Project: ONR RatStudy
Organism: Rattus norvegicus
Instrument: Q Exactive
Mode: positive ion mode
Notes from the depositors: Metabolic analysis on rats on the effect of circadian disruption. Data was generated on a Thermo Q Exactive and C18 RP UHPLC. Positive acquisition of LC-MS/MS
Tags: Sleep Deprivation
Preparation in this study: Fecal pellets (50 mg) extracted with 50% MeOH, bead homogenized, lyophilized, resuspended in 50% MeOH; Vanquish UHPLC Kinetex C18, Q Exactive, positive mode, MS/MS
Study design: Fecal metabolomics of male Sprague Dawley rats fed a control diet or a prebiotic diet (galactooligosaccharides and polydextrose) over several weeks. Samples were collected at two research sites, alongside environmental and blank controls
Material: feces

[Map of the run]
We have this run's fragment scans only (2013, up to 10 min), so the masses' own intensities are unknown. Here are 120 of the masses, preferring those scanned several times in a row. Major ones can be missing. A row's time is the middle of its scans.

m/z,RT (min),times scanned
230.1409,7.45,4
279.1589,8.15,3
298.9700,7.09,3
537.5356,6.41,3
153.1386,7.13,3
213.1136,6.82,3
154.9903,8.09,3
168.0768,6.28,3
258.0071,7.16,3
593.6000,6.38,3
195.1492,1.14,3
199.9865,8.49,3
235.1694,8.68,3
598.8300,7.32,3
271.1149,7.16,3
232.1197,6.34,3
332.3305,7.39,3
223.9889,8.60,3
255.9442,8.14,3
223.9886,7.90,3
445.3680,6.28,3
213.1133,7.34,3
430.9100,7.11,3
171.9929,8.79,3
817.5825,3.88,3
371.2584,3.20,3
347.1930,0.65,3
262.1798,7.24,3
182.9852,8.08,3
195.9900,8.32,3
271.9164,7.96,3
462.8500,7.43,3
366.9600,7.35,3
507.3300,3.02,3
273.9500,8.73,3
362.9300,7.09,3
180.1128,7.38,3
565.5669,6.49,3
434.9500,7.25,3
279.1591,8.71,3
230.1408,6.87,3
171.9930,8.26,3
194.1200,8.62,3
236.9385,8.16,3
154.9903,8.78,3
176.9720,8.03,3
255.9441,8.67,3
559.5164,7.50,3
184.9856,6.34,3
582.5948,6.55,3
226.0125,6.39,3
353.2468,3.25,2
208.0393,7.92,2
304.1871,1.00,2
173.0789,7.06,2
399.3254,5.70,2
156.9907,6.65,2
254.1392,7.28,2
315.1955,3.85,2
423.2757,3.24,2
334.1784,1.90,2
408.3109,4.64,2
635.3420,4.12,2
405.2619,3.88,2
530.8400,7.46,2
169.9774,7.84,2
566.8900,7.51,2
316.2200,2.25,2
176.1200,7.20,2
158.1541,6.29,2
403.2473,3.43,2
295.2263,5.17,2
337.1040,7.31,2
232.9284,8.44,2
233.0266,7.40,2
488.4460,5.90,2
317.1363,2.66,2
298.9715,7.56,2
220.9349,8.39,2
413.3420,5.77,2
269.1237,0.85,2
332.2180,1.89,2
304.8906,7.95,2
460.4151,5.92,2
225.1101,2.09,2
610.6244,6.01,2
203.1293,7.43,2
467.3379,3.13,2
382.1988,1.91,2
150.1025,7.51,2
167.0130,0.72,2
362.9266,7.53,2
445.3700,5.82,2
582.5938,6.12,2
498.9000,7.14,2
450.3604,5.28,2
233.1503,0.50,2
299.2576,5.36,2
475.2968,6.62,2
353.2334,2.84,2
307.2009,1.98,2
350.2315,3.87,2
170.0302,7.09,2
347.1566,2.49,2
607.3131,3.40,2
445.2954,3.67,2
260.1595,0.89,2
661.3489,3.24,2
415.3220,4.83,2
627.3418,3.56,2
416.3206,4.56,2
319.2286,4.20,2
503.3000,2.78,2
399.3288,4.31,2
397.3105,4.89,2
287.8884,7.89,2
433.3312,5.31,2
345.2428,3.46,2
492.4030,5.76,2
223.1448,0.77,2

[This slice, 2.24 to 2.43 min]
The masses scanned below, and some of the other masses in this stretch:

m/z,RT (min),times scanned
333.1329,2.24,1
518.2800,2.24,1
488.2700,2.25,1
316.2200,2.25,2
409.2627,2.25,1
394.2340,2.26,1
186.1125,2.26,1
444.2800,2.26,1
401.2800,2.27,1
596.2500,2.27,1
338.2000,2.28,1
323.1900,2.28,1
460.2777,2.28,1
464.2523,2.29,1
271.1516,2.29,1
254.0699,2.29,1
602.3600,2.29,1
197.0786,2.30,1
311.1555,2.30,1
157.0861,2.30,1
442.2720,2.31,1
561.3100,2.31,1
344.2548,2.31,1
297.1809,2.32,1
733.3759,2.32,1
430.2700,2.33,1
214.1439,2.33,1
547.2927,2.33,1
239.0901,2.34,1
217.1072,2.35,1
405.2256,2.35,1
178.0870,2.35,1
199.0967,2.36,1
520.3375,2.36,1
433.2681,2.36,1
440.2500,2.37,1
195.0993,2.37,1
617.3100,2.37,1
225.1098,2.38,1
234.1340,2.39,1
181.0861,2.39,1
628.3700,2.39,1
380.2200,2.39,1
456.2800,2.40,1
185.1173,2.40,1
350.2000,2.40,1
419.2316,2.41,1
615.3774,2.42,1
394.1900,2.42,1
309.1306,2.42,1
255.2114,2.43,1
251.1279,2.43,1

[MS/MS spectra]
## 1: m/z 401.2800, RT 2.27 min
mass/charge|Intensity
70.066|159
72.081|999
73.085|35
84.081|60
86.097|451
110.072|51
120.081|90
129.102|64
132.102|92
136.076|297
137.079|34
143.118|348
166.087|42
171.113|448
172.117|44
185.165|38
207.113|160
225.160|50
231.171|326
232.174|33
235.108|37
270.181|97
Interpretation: Formula candidates: C24H37N2O3+ 0.61. The first would be C24H36N2O3 as [M+H]+. Assuming C24H37N2O3+: peaks explained: 231.171 C11H23N2O3+, 225.160 C12H21N2O2+, 207.113 C11H15N2O2+, 171.113 C8H15N2O2+, 166.087 C9H12NO2+, 143.118 C7H15N2O+, 136.076 C8H10NO+, 132.102 C6H14NO2+, 129.102 C6H13N2O+, 120.081 C8H10N+, 86.097 C5H12N+, 84.081 C5H10N+, 72.081 C4H10N+, 70.066 C4H8N+.

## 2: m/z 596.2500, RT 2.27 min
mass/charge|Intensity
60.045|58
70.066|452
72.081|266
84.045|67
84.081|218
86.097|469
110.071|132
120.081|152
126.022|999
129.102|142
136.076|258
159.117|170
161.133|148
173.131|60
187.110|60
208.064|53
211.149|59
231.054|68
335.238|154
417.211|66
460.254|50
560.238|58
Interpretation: Low-mass fragments fit 161.133 C12H17+, 159.117 C12H15+, 120.081 C8H10N+, 86.097 C5H12N+, 84.081 C5H10N+, 84.045 C4H6NO+, 72.081 C4H10N+, 70.066 C4H8N+, 60.045 C2H6NO+.

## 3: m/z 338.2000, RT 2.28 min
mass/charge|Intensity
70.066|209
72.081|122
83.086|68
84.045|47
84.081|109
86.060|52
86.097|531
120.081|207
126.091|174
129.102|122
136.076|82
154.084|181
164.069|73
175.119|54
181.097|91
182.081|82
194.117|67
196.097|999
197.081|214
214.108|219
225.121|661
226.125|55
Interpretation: Reads as metal adduct ion.

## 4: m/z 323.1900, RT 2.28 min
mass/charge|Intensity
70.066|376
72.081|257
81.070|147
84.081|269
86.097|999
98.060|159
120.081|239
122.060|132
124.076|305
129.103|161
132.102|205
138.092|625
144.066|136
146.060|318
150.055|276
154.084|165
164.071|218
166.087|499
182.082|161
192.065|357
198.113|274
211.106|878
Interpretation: Low-mass fragments fit 129.103 C6H13N2O+, 122.060 C7H8NO+, 120.081 C8H10N+, 86.097 C5H12N+, 84.081 C5H10N+, 81.070 C6H9+, 72.081 C4H10N+, 70.066 C4H8N+.

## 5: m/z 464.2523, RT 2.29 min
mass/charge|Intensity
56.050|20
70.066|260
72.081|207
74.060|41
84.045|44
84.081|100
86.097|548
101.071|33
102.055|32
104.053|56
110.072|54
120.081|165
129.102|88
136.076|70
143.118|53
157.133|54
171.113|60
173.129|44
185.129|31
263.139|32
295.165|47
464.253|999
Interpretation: Low-mass fragments fit 136.076 C8H10NO+, 120.081 C8H10N+, 102.055 C4H8NO2+, 101.071 C4H9N2O+, 86.097 C5H12N+, 84.081 C5H10N+, 84.045 C4H6NO+, 74.060 C3H8NO+, 72.081 C4H10N+, 70.066 C4H8N+.

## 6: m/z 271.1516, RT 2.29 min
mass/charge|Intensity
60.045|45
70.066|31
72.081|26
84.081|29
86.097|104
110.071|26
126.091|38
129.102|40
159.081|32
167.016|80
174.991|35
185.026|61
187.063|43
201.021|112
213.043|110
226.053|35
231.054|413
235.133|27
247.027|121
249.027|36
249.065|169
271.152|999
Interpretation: Probably not a sample metabolite as such: calcium adduct ion, CaC12H27N2S+.

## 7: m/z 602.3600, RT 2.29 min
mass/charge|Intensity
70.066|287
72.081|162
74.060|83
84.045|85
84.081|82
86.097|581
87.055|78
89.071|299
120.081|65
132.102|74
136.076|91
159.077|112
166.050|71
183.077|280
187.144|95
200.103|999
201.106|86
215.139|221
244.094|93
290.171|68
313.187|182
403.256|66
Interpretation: Low-mass fragments fit 159.077 C6H11N2O3+, 136.076 C8H10NO+, 120.081 C8H10N+, 89.071 C3H9N2O+, 87.055 C3H7N2O+, 86.097 C5H12N+, 84.081 C5H10N+, 84.045 C4H6NO+, 74.060 C3H8NO+, 72.081 C4H10N+, 70.066 C4H8N+.

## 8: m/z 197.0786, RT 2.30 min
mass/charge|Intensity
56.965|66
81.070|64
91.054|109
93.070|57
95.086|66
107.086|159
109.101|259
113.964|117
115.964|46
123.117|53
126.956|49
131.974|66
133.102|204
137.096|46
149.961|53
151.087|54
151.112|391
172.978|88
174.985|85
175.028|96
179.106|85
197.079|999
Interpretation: C8H14NaO4+; most likely C8H14O4 as [M+Na]+. No structure assigned.

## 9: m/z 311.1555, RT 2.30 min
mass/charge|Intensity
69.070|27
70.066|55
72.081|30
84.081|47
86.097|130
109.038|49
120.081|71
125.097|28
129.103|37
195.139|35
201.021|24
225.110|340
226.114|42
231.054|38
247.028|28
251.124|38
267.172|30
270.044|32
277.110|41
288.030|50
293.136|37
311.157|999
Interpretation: Low-mass fragments fit 129.103 C6H13N2O+, 120.081 C8H10N+, 86.097 C5H12N+, 84.081 C5H10N+, 72.081 C4H10N+, 70.066 C4H8N+, 69.070 C5H9+.

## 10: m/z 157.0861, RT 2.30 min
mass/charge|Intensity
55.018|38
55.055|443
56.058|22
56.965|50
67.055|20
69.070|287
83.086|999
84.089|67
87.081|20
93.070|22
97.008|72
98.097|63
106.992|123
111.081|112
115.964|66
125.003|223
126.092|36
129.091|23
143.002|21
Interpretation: Ion formula C8H13O3+; adduct and structure open.
Peaks:
  111.081 = C7H11O+ (loss of CH2O2)
  83.086 = C6H11+ (loss of C2H2O3)
  69.070 = C5H9+ (loss of C3H4O3)
  55.055 = C4H7+

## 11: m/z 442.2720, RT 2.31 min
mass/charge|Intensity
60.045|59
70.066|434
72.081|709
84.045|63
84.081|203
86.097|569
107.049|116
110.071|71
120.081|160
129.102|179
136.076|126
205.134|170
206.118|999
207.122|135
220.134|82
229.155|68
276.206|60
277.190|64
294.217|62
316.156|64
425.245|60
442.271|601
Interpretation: C25H36N3O4+; most likely C25H35N3O4 as [M+H]+. No structure assigned. Likely class: Phenols.
Peaks:
  442.271 = precursor
  425.245 = C25H33N2O4+ (loss of NH3)
  316.156 = C18H22NO4+
  294.217 = C16H28N3O2+
  277.190 = C16H25N2O2+
  276.206 = C16H26N3O+
  229.155 = C11H21N2O3+
  220.134 = C13H18NO2+
  206.118 = C12H16NO2+
  205.134 = C12H17N2O+
  136.076 = C8H10NO+
  129.102 = C6H13N2O+
  120.081 = C8H10N+
  110.071 = C5H8N3+
  107.049 = C7H7O+
  86.097 = C5H12N+
  84.081 = C5H10N+
  84.045 = C4H6NO+
  72.081 = C4H10N+
  70.066 = C4H8N+
  60.045 = C2H6NO+
Chance of each structure for C25H35N3O4 [M+H]+:
  NCCCCN(CCCNC(=O)CCc1ccc(O)cc1)C(=O)CCc1ccc(O)cc1 (in silico): 0.17
  O=C(CCc1ccc(O)cc1)NCCCCNCCCNC(=O)CCc1ccc(O)cc1 (in silico): 0.03
  none of these: 0.80

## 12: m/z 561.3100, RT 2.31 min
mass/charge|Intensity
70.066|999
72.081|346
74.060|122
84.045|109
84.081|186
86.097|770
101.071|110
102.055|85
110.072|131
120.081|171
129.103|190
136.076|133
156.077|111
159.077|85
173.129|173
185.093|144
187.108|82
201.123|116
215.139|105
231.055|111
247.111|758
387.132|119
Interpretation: Low-mass fragments fit 136.076 C8H10NO+, 129.103 C6H13N2O+, 120.081 C8H10N+, 102.055 C4H8NO2+, 101.071 C4H9N2O+, 86.097 C5H12N+, 84.081 C5H10N+, 84.045 C4H6NO+, 74.060 C3H8NO+, 72.081 C4H10N+, 70.066 C4H8N+.

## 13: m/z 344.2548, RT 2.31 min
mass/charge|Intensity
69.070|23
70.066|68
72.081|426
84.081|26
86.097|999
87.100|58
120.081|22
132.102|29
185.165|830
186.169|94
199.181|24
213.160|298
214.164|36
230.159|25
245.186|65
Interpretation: C17H34N3O4+; most likely C17H33N3O4 as [M+H]+. No structure assigned.
Peaks:
  245.186 = C12H25N2O3+ (loss of C5H9NO)
  213.160 = C11H21N2O2+
  185.165 = C10H21N2O+
  86.097 = C5H12N+
  72.081 = C4H10N+
  70.066 = C4H8N+
Chance of each structure for C17H33N3O4 [M+H]+:
  Val-Ile-Ile, CCC(C)C(NC(=O)C(NC(=O)C(N)C(C)C)C(C)CC)C(=O)O: 0.06
  Val-Ile-Leu, CCC(C)C(NC(=O)C(N)C(C)C)C(=O)NC(CC(C)C)C(=O)O: 0.04
  Val-Leu-Ile, CCC(C)C(NC(=O)C(CC(C)C)NC(=O)C(N)C(C)C)C(=O)O: 0.03
  none of these: 0.87

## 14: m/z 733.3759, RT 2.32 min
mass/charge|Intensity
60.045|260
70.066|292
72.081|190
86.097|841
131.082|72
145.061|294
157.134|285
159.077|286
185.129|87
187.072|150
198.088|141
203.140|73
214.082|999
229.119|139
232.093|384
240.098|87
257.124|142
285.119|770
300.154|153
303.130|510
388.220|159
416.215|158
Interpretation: C30H53N8O13+; most likely C30H52N8O13 as [M+H]+. No structure assigned.
Peaks:
  240.098 = C10H14N3O4+
  214.082 = C8H12N3O4+
  203.140 = C9H19N2O3+
  198.088 = C8H12N3O3+
  187.072 = C7H11N2O4+
  185.129 = C9H17N2O2+
  159.077 = C6H11N2O3+
  157.134 = C8H17N2O+
  145.061 = C5H9N2O3+
  131.082 = C5H11N2O2+
  86.097 = C5H12N+
  72.081 = C4H10N+
  70.066 = C4H8N+
  60.045 = C2H6NO+

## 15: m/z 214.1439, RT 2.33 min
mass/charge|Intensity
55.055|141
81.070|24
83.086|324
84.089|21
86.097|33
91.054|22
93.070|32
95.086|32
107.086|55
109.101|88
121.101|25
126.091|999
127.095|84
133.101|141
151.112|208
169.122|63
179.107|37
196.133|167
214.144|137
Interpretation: Ion formula C11H20NO3+; adduct and structure open.
Peaks:
  214.144 = precursor
  196.133 = C11H18NO2+ (loss of H2O)
  169.122 = C10H17O2+ (loss of CH3NO)
  151.112 = C10H15O+ (loss of CH5NO2)
  133.101 = C10H13+
  126.091 = C7H12NO+ (loss of C4H8O2)
  109.101 = C8H13+
  107.086 = C8H11+
  83.086 = C6H11+
  55.055 = C4H7+

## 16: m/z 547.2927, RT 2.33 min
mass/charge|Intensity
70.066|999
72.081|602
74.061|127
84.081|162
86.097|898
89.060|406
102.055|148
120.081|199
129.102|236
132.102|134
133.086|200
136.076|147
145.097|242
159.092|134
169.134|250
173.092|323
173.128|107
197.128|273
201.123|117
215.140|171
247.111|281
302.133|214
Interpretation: Low-mass fragments fit 173.092 C7H13N2O3+, 169.134 C9H17N2O+, 159.092 C10H11N2+, 145.097 C6H13N2O2+, 136.076 C8H10NO+, 132.102 C6H14NO2+, 120.081 C8H10N+, 102.055 C4H8NO2+, 89.060 C4H9O2+, 86.097 C5H12N+, 84.081 C5H10N+, 74.061 C3H8NO+, 72.081 C4H10N+, 70.066 C4H8N+.

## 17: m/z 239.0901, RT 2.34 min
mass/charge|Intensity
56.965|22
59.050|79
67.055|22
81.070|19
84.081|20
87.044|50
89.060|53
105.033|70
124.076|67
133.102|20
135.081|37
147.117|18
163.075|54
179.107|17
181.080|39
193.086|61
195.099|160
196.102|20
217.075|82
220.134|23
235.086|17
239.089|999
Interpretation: Precursor loses CO2 to 195.099. Low-mass fragments fit 135.081 C9H11O+, 133.102 C10H13+, 89.060 C4H9O2+, 87.044 C4H7O2+, 84.081 C5H10N+, 81.070 C6H9+, 67.055 C5H7+, 59.050 C3H7O+.

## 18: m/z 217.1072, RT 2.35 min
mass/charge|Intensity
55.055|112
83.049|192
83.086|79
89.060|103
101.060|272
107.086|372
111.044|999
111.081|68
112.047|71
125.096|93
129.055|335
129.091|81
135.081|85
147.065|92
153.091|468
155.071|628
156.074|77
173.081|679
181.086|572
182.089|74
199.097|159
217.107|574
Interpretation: C10H17O5+; most likely C10H16O5 as [M+H]+. No structure assigned.
Peaks:
  217.107 = precursor
  199.097 = C10H15O4+ (loss of H2O)
  181.086 = C10H13O3+ (loss of 2 H2O)
  173.081 = C8H13O4+ (loss of C2H4O)
  155.071 = C8H11O3+ (loss of C2H6O2)
  153.091 = C9H13O2+ (loss of CH2O2 + H2O)
  147.065 = C6H11O4+ (loss of C4H6O)
  135.081 = C9H11O+
  129.091 = C7H13O2+ (loss of C3H4O3)
  129.055 = C6H9O3+ (loss of C4H8O2)
  125.096 = C8H13O+ (loss of C2H4O4)
  111.081 = C7H11O+
  111.044 = C6H7O2+
  107.086 = C8H11+
  101.060 = C5H9O2+
  89.060 = C4H9O2+
  83.086 = C6H11+
  83.049 = C5H7O+
  55.055 = C4H7+

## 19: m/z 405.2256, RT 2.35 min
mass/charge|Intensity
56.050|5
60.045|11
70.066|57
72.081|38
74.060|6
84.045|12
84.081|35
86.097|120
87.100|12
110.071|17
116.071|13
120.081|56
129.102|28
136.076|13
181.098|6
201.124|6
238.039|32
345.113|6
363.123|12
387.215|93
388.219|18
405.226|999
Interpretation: Precursor loses H2O to 387.215. Low-mass fragments fit 120.081 C8H10N+, 116.071 C5H10NO2+, 86.097 C5H12N+, 84.081 C5H10N+, 84.045 C4H6NO+, 72.081 C4H10N+, 70.066 C4H8N+, 60.045 C2H6NO+. Formula candidates: C18H33N2O8+ 0.17.

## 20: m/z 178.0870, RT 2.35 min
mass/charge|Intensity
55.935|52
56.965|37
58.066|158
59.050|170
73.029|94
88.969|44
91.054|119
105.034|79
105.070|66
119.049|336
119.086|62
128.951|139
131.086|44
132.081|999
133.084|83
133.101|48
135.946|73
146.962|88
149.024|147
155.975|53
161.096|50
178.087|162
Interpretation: C10H12NO2+; most likely C10H11NO2 as [M+H]+. No structure assigned.
Peaks:
  178.087 = precursor
  132.081 = C9H10N+ (loss of CH2O2)
  119.086 = C9H11+ (loss of CHNO2)
  119.049 = C8H7O+ (loss of C2H5NO)
  105.070 = C8H9+ (loss of C2H3NO2)
  105.034 = C7H5O+ (loss of C3H7NO)
  91.054 = C7H7+ (loss of C3H5NO2)
  73.029 = C3H5O2+
  59.050 = C3H7O+
  58.066 = C3H8N+

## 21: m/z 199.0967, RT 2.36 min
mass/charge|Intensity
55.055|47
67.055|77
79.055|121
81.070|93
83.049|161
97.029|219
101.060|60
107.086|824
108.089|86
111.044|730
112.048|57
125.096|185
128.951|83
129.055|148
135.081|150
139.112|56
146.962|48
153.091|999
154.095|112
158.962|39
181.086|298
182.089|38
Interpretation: Ion formula C10H15O4+; adduct and structure open.
Peaks:
  181.086 = C10H13O3+ (loss of H2O)
  153.091 = C9H13O2+ (loss of CH2O2)
  135.081 = C9H11O+ (loss of CH2O2 + H2O)
  129.055 = C6H9O3+ (loss of C4H6O)
  125.096 = C8H13O+ (loss of C2H2O3)
  111.044 = C6H7O2+ (loss of C4H8O2)
  107.086 = C8H11+ (loss of C2H4O4)
  101.060 = C5H9O2+ (loss of C5H6O2)
  97.029 = C5H5O2+
  83.049 = C5H7O+
  81.070 = C6H9+
  79.055 = C6H7+
  67.055 = C5H7+
  55.055 = C4H7+

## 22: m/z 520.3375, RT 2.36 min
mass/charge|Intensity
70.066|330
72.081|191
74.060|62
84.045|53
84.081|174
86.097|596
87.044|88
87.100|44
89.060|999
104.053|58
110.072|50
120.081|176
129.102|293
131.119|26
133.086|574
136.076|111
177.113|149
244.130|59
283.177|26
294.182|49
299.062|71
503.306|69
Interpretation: Low-mass fragments fit 136.076 C8H10NO+, 120.081 C8H10N+, 89.060 C4H9O2+, 87.044 C4H7O2+, 86.097 C5H12N+, 84.081 C5H10N+, 84.045 C4H6NO+, 74.060 C3H8NO+, 72.081 C4H10N+, 70.066 C4H8N+. Formula candidates: C28H46N3O6+ 0.14.

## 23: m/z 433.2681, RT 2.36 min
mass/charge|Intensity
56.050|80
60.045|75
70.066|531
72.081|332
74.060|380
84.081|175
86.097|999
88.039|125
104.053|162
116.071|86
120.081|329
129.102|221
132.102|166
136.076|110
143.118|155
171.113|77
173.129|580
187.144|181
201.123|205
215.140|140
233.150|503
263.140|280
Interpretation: C19H37N4O7+; most likely C19H36N4O7 as [M+H]+. No structure assigned.
Peaks:
  233.150 = C10H21N2O4+
  215.140 = C10H19N2O3+
  201.123 = C9H17N2O3+
  187.144 = C9H19N2O2+
  173.129 = C8H17N2O2+
  171.113 = C8H15N2O2+
  143.118 = C7H15N2O+
  136.076 = C8H10NO+
  132.102 = C6H14NO2+
  129.102 = C6H13N2O+
  120.081 = C8H10N+
  116.071 = C5H10NO2+
  88.039 = C3H6NO2+
  86.097 = C5H12N+
  84.081 = C5H10N+
  74.060 = C3H8NO+
  72.081 = C4H10N+
  70.066 = C4H8N+
  60.045 = C2H6NO+
  56.050 = C3H6N+

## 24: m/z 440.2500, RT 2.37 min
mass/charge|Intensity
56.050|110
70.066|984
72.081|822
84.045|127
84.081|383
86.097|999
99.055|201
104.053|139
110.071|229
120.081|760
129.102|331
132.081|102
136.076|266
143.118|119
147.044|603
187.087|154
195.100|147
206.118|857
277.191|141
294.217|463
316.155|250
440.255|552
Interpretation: Low-mass fragments fit 143.118 C7H15N2O+, 136.076 C8H10NO+, 132.081 C9H10N+, 120.081 C8H10N+, 99.055 C4H7N2O+, 86.097 C5H12N+, 84.081 C5H10N+, 84.045 C4H6NO+, 72.081 C4H10N+, 70.066 C4H8N+, 56.050 C3H6N+. Formula candidates: C20H34N5O6+ 0.08.

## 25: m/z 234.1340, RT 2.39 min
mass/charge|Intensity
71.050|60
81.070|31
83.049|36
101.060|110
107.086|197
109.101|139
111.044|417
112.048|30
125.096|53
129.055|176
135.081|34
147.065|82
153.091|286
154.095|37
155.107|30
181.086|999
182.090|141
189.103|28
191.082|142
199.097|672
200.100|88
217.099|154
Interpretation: C10H20NO5+; most likely C10H16O5 as [M+NH4]+. No structure assigned.
Peaks:
  199.097 = C10H15O4+ (loss of H2O + NH3)
  181.086 = C10H13O3+ (loss of 2 H2O + NH3)
  153.091 = C9H13O2+
  147.065 = C6H11O4+ (loss of C4H9NO)
  129.055 = C6H9O3+
  125.096 = C8H13O+
  111.044 = C6H7O2+
  109.101 = C8H13+
  107.086 = C8H11+
  101.060 = C5H9O2+
  71.050 = C4H7O+

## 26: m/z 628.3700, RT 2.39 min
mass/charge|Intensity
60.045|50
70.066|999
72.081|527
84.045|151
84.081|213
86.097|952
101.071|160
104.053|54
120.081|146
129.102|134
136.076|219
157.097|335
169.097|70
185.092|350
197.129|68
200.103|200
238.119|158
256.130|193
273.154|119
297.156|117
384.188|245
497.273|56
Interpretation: C28H50N7O9+; most likely C28H49N7O9 as [M+H]+. No structure assigned.
Peaks:
  384.188 = C16H26N5O6+
  273.154 = C9H19N7O3+•
  238.119 = C11H16N3O3+
  200.103 = C8H14N3O3+
  197.129 = C10H17N2O2+
  185.092 = C8H13N2O3+
  169.097 = C8H13N2O2+
  157.097 = C7H13N2O2+
  136.076 = C8H10NO+
  129.102 = C6H13N2O+
  120.081 = C8H10N+
  101.071 = C4H9N2O+
  86.097 = C5H12N+
  84.081 = C5H10N+
  84.045 = C4H6NO+
  72.081 = C4H10N+
  70.066 = C4H8N+
  60.045 = C2H6NO+

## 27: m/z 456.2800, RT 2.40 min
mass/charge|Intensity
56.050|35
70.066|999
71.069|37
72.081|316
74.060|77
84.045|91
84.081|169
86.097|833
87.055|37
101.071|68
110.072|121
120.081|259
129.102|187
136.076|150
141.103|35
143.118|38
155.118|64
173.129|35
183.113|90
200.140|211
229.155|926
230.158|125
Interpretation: Ion formula C21H38N5O6+; adduct and structure open.
Peaks:
  229.155 = C11H21N2O3+
  200.140 = C9H18N3O2+
  183.113 = C9H15N2O2+
  155.118 = C8H15N2O+
  136.076 = C8H10NO+
  129.102 = C6H13N2O+
  120.081 = C8H10N+
  110.072 = C5H8N3+
  101.071 = C4H9N2O+
  86.097 = C5H12N+
  84.081 = C5H10N+
  84.045 = C4H6NO+
  74.060 = C3H8NO+
  72.081 = C4H10N+
  70.066 = C4H8N+

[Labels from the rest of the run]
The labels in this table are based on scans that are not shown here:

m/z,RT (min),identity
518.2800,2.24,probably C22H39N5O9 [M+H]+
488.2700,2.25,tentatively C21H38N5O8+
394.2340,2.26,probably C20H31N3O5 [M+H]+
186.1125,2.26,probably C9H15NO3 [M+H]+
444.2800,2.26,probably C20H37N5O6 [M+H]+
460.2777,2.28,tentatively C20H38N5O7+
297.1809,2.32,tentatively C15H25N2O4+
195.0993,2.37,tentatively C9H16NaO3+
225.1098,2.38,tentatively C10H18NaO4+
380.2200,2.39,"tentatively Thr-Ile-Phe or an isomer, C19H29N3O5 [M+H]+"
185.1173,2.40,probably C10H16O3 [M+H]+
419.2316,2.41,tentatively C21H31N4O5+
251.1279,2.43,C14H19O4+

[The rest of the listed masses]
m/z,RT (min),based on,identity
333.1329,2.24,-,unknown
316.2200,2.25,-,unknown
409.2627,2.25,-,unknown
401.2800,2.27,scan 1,unknown
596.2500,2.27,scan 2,unknown
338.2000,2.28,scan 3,probably a metal adduct ion
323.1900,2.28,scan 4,unknown
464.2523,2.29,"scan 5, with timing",probably [M+Na]+ of the molecule that gives 442.2720 (C25H35N3O4)
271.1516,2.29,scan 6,probably a calcium adduct ion
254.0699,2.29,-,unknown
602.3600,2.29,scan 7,unknown
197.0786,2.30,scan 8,probably C8H14O4 [M+Na]+
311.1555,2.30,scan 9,unknown
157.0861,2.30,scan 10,C8H13O3+
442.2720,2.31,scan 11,probably C25H35N3O4 [M+H]+
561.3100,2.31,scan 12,unknown
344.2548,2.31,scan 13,probably C17H33N3O4 [M+H]+
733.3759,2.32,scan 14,probably C30H52N8O13 [M+H]+
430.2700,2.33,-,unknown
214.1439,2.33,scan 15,C11H20NO3+
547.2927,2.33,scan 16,unknown
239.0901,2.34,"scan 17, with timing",probably [M+Na]+ of the molecule that gives 234.1340 (C10H16O5)
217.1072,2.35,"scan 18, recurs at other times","probably C10H16O5 [M+H]+ (perhaps background, or a peak's tail)"
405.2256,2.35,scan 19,unknown
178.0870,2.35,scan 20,probably C10H11NO2 [M+H]+
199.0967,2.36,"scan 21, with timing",probably [M+H-H2O]+ of the molecule that gives 234.1340 (C10H16O5)
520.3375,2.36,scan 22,unknown
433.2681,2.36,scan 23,probably C19H36N4O7 [M+H]+
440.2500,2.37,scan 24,unknown
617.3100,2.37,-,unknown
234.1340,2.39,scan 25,probably C10H16O5 [M+NH4]+
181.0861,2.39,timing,probably [M+H-2H2O]+ of the molecule that gives 234.1340 (C10H16O5)
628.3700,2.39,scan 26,probably C28H49N7O9 [M+H]+
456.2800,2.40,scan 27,C21H38N5O6+
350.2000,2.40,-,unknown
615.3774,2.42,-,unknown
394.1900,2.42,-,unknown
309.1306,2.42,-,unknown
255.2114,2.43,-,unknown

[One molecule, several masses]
- At 2.31 min, 2 masses probably come from one molecule, C25H35N3O4: 442.2720 [M+H]+ and 464.2523 [M+Na]+.
- At 2.39 min, 4 masses probably come from one molecule, C10H16O5: 234.1340 [M+NH4]+, 239.0901 [M+Na]+, 199.0967 [M+H-H2O]+ and 181.0861 [M+H-2H2O]+.